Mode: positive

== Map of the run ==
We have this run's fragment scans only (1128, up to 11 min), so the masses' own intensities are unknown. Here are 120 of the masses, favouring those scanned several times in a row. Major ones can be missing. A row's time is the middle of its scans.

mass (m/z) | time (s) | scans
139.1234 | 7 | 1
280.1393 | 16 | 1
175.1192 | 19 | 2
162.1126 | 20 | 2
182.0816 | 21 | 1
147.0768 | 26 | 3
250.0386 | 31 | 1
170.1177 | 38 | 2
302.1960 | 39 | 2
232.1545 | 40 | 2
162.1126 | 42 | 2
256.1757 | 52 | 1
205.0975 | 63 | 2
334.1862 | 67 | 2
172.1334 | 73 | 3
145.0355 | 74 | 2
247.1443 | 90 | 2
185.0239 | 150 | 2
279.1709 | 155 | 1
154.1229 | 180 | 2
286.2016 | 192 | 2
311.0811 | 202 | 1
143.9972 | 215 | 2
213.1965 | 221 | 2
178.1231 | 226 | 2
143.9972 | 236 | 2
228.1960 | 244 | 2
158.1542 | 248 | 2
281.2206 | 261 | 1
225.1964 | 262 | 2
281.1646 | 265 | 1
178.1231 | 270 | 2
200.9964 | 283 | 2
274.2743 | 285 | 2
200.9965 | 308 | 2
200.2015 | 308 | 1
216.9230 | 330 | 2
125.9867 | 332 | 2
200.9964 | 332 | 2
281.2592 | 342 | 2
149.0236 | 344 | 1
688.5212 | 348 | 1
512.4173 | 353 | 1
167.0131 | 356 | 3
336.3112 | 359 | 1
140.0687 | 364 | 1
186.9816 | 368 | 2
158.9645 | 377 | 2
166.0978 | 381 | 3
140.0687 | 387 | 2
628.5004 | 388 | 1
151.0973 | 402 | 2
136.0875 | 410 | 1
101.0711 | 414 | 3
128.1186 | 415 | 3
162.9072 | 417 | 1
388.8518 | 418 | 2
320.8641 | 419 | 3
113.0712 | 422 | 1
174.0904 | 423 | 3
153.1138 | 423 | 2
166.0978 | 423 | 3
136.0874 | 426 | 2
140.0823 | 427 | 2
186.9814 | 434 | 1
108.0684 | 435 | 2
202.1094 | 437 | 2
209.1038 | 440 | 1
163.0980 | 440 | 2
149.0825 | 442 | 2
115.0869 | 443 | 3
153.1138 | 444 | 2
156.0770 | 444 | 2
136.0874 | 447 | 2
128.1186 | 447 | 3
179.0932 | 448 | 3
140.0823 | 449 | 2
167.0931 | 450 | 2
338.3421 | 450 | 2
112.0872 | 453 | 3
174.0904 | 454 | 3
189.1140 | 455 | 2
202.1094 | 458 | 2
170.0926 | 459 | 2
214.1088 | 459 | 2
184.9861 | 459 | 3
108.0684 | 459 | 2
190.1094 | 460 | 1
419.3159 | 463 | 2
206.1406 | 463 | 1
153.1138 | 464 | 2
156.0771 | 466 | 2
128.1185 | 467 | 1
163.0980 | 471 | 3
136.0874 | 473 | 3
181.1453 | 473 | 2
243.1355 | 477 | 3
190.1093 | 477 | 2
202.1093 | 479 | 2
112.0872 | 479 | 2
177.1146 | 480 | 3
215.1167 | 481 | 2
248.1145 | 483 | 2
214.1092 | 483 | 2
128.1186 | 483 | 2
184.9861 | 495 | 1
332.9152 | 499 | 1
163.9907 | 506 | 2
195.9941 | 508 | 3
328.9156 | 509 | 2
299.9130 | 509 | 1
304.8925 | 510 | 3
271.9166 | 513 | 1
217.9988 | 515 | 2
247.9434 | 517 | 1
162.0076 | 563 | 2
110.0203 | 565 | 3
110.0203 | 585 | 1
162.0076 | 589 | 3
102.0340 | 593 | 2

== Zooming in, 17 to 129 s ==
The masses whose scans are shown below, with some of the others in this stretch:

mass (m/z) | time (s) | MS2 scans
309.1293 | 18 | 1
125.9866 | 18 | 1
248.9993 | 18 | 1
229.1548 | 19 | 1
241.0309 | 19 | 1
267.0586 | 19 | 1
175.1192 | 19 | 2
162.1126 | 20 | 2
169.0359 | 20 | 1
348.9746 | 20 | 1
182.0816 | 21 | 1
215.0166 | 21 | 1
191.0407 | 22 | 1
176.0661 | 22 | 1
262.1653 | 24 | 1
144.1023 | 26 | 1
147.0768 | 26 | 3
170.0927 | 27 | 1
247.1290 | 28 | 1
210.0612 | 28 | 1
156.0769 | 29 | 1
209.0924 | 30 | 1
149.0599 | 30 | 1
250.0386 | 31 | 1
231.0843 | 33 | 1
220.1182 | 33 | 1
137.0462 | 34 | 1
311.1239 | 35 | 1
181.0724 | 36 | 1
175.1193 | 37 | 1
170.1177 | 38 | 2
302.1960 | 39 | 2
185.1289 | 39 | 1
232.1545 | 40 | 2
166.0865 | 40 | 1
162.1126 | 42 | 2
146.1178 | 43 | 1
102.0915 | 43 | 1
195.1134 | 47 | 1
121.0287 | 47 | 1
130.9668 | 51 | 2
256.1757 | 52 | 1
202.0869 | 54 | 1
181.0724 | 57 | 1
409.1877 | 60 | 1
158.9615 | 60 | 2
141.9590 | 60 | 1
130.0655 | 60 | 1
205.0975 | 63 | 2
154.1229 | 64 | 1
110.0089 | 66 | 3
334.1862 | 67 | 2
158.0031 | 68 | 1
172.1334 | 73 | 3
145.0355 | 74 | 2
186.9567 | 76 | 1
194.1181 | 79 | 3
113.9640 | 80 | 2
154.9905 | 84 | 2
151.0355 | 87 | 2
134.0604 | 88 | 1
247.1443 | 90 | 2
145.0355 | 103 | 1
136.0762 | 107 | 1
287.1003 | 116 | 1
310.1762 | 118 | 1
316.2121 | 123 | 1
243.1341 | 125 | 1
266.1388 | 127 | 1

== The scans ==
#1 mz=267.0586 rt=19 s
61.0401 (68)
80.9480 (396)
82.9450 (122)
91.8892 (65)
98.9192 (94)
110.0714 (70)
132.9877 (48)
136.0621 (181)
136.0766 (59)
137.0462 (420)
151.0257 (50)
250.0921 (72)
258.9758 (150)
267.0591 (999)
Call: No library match. No confident formula. Low-mass fragments fit 137.0462 C5H5N4O+, 136.0621 C5H6N5+. Possible markers: 136.0621 (protonated adenine).

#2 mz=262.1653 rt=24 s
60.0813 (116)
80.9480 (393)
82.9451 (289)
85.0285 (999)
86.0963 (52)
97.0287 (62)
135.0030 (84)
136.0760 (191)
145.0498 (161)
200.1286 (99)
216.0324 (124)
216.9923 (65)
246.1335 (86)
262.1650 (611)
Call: acylcarnitine; CAR 5:0;O; C12H23NO5; [M+H]+.
Assigned peaks: 262.1650: C12H24NO5+ (precursor) | 246.1335: C11H20NO5+ loss of CH4 | 200.1286: C10H18NO3+ loss of C2H6O2 | 145.0498: C6H9O4+ | 136.0760: C8H10NO+ | 97.0287: C5H5O2+ | 86.0963: C5H12N+ | 85.0285: C4H5O2+ | 60.0813: C3H10N+

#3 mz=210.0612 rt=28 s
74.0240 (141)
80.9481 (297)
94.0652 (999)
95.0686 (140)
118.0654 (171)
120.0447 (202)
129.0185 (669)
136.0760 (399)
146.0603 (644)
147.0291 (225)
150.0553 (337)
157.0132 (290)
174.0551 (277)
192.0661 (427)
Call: Ion C6H12NO7+, likely [M+NH4]+ of C6H8O7; structure open.

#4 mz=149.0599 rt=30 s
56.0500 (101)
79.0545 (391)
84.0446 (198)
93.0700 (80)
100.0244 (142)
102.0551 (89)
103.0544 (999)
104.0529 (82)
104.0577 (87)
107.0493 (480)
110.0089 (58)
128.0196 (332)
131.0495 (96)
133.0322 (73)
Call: Ion C9H9O2+, likely [M+H]+ of C9H8O2; structure open. (p = 0.97).
Assigned peaks: 131.0495: C9H7O+ loss of H2O | 107.0493: C7H7O+ loss of C2H2O | 103.0544: C8H7+ loss of CH2O2 | 93.0700: C7H9+ loss of C2O2 | 79.0545: C6H7+ loss of C3H2O2

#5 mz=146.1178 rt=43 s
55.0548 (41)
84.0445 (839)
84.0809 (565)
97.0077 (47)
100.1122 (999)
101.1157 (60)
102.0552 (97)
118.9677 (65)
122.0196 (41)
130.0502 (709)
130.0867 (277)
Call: Composition C7H16NO2+; not identified further. (p = 1.00). Class: Carboxylic acids and derivatives.
Assigned peaks: 130.0867: C6H12NO2+ loss of CH4 | 102.0552: C4H8NO2+ loss of C3H8 | 100.1122: C6H14N+ loss of CH2O2 | 84.0809: C5H10N+ loss of C2H6O2 | 84.0445: C4H6NO+ | 55.0548: C4H7+ loss of C3H9NO2

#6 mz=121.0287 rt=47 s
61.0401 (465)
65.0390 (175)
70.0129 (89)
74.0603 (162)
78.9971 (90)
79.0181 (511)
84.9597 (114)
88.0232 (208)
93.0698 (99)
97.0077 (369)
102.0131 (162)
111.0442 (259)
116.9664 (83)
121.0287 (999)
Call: Ion formula probably C7H5O2+. May be an in-source fragment.

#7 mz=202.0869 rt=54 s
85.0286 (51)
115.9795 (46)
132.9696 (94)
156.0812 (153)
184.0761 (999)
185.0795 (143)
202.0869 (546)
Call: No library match. Candidate ion formulas, none certain: C12H12NO2+, score 0.92. Top candidate: [M+H]+ of C12H11NO2. Assuming C12H12NO2+: fragments: 184.0761 C12H10NO+, 156.0812 C11H10N+, 85.0286 C4H5O2+. Neutral losses: H2O to 184.0761, CH2O2 to 156.0812.

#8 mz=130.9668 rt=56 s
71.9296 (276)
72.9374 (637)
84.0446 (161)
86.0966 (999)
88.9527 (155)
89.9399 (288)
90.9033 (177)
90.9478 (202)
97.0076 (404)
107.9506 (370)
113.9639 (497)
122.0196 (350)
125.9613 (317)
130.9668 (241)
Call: Probably not a sample metabolite as such: iron adduct ion, FeC2H5NO2+. (p = 0.97)

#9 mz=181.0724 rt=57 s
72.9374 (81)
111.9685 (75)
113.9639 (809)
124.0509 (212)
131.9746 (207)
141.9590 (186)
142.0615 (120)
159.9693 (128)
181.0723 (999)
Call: Composition C7H9N4O2+; not identified further.

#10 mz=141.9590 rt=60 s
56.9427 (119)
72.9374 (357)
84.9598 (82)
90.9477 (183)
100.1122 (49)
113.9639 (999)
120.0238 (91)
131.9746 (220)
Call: Reads as inorganic or metal-containing ion. (p = 0.80)

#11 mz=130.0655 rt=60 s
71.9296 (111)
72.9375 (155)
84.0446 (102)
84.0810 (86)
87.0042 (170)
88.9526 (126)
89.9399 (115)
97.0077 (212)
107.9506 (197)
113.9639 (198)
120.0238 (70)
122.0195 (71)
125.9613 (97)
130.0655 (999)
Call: Ion formula probably C9H8N+. The call may need more than this one scan. Some main peaks are unassigned, so the spectrum may be mixed.

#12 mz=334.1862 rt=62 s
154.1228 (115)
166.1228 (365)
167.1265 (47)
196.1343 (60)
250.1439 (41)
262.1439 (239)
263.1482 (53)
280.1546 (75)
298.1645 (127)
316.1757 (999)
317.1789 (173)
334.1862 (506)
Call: Ion C15H28NO7+, likely [M+H]+ of C15H27NO7; structure open. (p = 0.91).
Assigned peaks: 334.1862: C15H28NO7+ (precursor) | 316.1757: C15H26NO6+ loss of H2O | 298.1645: C15H24NO5+ loss of 2 H2O | 280.1546: C15H22NO4+ loss of 3 H2O | 262.1439: C15H20NO3+ | 250.1439: C14H20NO3+ | 196.1343: C11H18NO2+ | 166.1228: C10H16NO+ | 154.1228: C9H16NO+

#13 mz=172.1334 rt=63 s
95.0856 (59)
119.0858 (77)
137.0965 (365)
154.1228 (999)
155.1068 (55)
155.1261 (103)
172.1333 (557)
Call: [M+H]+ of gabapentin (C9H17NO2); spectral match. NCC1(CC(=O)O)CCCCC1. Class: Organic acids and derivatives / Carboxylic acids and derivatives.
Assigned peaks: 172.1333: C9H18NO2+ (precursor) | 155.1068: C9H15O2+ loss of NH3 | 154.1228: C9H16NO+ loss of H2O | 137.0965: C9H13O+ loss of H2O + NH3 | 119.0858: C9H11+ loss of 2 H2O + NH3 | 95.0856: C7H11+ loss of C2H7NO2

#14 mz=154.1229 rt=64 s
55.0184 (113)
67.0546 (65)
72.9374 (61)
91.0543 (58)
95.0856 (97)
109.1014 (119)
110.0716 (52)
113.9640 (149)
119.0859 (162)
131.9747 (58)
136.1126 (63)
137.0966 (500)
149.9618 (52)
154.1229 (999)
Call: Composition C9H16NO+; not identified further. (p = 1.00).
Assigned peaks: 154.1229: C9H16NO+ (precursor) | 137.0966: C9H13O+ loss of NH3 | 136.1126: C9H14N+ loss of H2O | 119.0859: C9H11+ loss of H2O + NH3 | 109.1014: C8H13+ loss of CH3NO | 95.0856: C7H11+ loss of C2H5NO | 91.0543: C7H7+ | 67.0546: C5H7+ loss of C4H9NO | 55.0184: C3H3O+ loss of C6H13N

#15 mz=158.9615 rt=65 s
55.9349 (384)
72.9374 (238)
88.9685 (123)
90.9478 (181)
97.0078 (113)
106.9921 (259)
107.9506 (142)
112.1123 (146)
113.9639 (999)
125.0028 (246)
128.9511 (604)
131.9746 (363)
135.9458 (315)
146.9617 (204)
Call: Reads as salt cluster ion. (p = 0.80)

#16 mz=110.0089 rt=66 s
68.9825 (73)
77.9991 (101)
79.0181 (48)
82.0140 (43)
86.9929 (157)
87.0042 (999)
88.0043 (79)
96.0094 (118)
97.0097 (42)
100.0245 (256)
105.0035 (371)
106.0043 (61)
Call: Probably not a sample metabolite as such: magnesium adduct ion, MgC3H4NO2+. (p = 0.94)

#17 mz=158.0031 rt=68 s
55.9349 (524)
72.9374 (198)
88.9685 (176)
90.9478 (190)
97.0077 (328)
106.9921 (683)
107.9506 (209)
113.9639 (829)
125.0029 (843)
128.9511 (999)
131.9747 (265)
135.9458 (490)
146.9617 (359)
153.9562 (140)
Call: Reads as inorganic or metal-containing ion. (p = 0.80)

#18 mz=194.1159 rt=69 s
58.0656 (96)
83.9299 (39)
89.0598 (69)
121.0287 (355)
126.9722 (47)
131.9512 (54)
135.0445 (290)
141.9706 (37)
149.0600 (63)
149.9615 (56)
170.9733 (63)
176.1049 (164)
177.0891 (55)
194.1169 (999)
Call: Composition C9H17NNaO2+; not identified further. This scan alone may not settle the call.

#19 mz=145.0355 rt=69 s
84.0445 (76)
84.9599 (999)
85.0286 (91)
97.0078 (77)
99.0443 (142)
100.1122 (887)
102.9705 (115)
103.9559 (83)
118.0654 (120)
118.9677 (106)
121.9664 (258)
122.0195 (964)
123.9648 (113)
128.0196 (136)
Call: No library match. No confident formula. Low-mass fragments fit 99.0443 C5H7O2+, 85.0286 C4H5O2+, 84.0445 C4H6NO+.

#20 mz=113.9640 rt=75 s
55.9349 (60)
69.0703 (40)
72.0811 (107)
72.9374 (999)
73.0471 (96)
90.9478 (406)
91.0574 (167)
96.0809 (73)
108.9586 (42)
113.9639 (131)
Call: Probably not a sample metabolite as such: iron adduct ion, FeC2H4NO+. (p = 0.97)

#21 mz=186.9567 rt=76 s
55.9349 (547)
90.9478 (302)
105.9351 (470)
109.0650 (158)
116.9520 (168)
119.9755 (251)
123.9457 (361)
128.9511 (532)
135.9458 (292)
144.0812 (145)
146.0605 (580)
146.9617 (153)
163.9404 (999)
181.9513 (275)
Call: Reads as inorganic or metal-containing ion. (p = 0.80)

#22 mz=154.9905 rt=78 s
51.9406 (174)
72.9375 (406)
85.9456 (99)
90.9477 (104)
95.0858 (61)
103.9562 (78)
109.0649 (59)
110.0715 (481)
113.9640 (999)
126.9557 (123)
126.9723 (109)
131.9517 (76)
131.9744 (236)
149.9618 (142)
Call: Reads as inorganic or metal-containing ion. (p = 0.80)

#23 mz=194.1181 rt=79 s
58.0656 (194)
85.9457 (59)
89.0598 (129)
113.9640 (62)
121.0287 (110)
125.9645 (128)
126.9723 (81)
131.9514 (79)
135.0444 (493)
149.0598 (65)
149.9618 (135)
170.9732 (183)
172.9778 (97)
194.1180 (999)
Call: Composition C11H16NO2+; not identified further. This scan alone may not settle the call. (p = 0.92).
Assigned peaks: 194.1180: C11H16NO2+ (precursor) | 149.0598: C9H9O2+ loss of C2H7N | 135.0444: C8H7O2+ loss of C3H9N | 121.0287: C7H5O2+ loss of C4H11N | 58.0656: C3H8N+

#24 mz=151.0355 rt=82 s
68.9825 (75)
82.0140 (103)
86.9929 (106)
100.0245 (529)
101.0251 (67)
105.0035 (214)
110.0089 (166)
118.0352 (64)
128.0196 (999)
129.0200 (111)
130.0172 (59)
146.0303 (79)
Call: Probably not a sample metabolite as such: magnesium adduct ion, MgC5H7N2O2+. (p = 0.79)

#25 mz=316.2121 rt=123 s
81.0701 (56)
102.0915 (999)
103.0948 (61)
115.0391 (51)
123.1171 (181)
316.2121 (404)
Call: Ion C16H30NO5+, likely [M+H]+ of C16H29NO5; structure open. (p = 0.91). Class: Fatty Acyls.
Assigned peaks: 316.2121: C16H30NO5+ (precursor) | 123.1171: C9H15+ | 115.0391: C5H7O3+ | 102.0915: C5H12NO+ | 81.0701: C6H9+
Ranked candidates for C16H29NO5 [M+H]+: COC(=O)CCC(=O)OCCN1C(C)(C)CC(O)CC1(C)C 0.11 | CC1(C)CC(OC(=O)CCCC(=O)O)CC(C)(C)N1CCO (in silico) 0.03 | COC(=O)CCC(=O)OC1CC(C)(C)N(CCO)C(C)(C)C1 (in silico) 0.03 | not listed 0.83

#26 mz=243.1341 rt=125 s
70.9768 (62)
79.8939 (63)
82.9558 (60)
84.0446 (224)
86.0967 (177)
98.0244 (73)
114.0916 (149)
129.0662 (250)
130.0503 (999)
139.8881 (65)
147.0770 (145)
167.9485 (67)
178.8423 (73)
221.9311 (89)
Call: Ion C11H19N2O4+, likely [M+H]+ of C11H18N2O4; structure open. (p = 0.91). Class: Carboxylic acids and derivatives.
Assigned peaks: 147.0770: C5H11N2O3+ loss of C6H8O | 130.0503: C5H8NO3+ | 129.0662: C5H9N2O2+ | 114.0916: C6H12NO+ | 98.0244: C4H4NO2+ | 86.0967: C5H12N+ | 84.0446: C4H6NO+
Ranked candidates for C11H18N2O4 [M+H]+: 5-amino-2-(hex-2-enoylamino)-5-oxopentanoic acid, CCCC=CC(=O)NC(CCC(N)=O)C(=O)O (in silico) 0.17 | not listed 0.83

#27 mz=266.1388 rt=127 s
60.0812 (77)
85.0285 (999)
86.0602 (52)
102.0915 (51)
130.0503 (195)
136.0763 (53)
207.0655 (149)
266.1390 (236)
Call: Composition C14H20NO4+; not identified further. (p = 1.00).
Assigned peaks: 266.1390: C14H20NO4+ (precursor) | 207.0655: C11H11O4+ loss of C3H9N | 136.0763: C8H10NO+ | 130.0503: C5H8NO3+ | 102.0915: C5H12NO+ | 86.0602: C4H8NO+ | 85.0285: C4H5O2+ | 60.0812: C3H10N+

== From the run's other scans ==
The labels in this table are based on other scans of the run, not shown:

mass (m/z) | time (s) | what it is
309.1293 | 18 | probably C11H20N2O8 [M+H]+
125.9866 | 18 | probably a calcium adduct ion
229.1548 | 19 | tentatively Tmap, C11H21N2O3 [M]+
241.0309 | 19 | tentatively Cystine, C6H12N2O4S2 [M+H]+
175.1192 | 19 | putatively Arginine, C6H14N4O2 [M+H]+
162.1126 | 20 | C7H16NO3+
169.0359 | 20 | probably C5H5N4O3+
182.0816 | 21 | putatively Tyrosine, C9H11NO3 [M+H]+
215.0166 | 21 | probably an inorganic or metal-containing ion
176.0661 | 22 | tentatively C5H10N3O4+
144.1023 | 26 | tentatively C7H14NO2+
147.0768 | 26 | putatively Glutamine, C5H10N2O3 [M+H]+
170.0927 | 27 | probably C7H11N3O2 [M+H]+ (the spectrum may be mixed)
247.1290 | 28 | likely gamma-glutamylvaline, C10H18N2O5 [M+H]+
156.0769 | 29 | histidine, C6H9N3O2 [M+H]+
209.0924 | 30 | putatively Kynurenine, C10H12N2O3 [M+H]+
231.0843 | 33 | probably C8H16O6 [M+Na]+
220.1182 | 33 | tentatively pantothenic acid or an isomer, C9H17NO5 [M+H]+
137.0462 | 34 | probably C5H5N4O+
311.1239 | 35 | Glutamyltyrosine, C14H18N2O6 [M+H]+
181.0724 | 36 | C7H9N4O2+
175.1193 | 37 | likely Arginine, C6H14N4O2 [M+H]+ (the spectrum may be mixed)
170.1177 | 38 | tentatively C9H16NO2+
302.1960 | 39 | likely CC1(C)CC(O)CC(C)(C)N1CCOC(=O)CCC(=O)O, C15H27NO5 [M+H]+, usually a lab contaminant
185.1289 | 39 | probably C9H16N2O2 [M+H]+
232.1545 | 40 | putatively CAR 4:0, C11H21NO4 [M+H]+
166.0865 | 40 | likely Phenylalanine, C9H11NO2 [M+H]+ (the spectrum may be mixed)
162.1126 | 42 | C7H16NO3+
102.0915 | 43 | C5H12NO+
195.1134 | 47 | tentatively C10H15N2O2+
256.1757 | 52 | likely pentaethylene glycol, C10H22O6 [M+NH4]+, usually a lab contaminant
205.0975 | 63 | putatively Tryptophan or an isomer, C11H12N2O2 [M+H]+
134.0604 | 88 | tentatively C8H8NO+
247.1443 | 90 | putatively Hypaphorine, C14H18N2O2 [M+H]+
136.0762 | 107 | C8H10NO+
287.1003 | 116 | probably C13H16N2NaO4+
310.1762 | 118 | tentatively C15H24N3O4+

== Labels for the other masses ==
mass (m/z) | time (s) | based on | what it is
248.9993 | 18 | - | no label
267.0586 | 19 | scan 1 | no label
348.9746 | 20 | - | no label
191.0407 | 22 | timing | probably [M+2Na-H]+ of the molecule that gives 147.0768 (putatively Glutamine)
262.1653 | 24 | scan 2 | CAR 5:0;O, C12H23NO5 [M+H]+
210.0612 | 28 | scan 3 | probably C6H8O7 [M+NH4]+
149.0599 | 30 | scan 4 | probably C9H8O2 [M+H]+
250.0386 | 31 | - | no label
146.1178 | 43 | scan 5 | C7H16NO2+
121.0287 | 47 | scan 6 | tentatively C7H5O2+
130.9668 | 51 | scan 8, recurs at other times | probably an iron adduct ion (perhaps background, or a peak's tail)
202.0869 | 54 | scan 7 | no label
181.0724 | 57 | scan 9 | probably C7H9N4O2+
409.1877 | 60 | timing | probably [2M+H]+ of the molecule that gives 205.0975 (putatively Tryptophan or an isomer)
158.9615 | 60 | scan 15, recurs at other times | probably a salt cluster ion (perhaps background, or a peak's tail)
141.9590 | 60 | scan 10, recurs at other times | probably an inorganic or metal-containing ion (perhaps background, or a peak's tail)
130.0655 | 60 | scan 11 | tentatively C9H8N+ (the spectrum may be mixed)
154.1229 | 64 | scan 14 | C9H16NO+
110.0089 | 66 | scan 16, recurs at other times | probably a magnesium adduct ion (perhaps background, or a peak's tail)
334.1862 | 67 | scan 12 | probably C15H27NO7 [M+H]+
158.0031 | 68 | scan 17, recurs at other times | probably an inorganic or metal-containing ion (perhaps background, or a peak's tail)
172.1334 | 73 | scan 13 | putatively gabapentin, C9H17NO2 [M+H]+
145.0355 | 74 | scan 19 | no label
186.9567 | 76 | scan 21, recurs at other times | probably an inorganic or metal-containing ion (perhaps background, or a peak's tail)
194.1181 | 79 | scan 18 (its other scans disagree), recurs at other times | probably C9H17NNaO2+ (perhaps background, or a peak's tail)
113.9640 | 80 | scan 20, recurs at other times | probably an iron adduct ion (perhaps background, or a peak's tail)
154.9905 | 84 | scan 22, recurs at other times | probably an inorganic or metal-containing ion (perhaps background, or a peak's tail)
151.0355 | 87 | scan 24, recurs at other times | probably a magnesium adduct ion (perhaps background, or a peak's tail)
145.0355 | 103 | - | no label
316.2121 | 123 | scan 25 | probably C16H29NO5 [M+H]+
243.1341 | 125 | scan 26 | probably C11H18N2O4 [M+H]+
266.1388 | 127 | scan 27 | C14H20NO4+

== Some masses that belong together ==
- At 26 s, 2 masses probably come from one molecule, putatively Glutamine (C5H10N2O3): 147.0768 [M+H]+ and 191.0407 [M+2Na-H]+.
- At 63 s, 2 masses probably come from one molecule, putatively Tryptophan or an isomer (C11H12N2O2): 205.0975 [M+H]+ and 409.1877 [2M+H]+.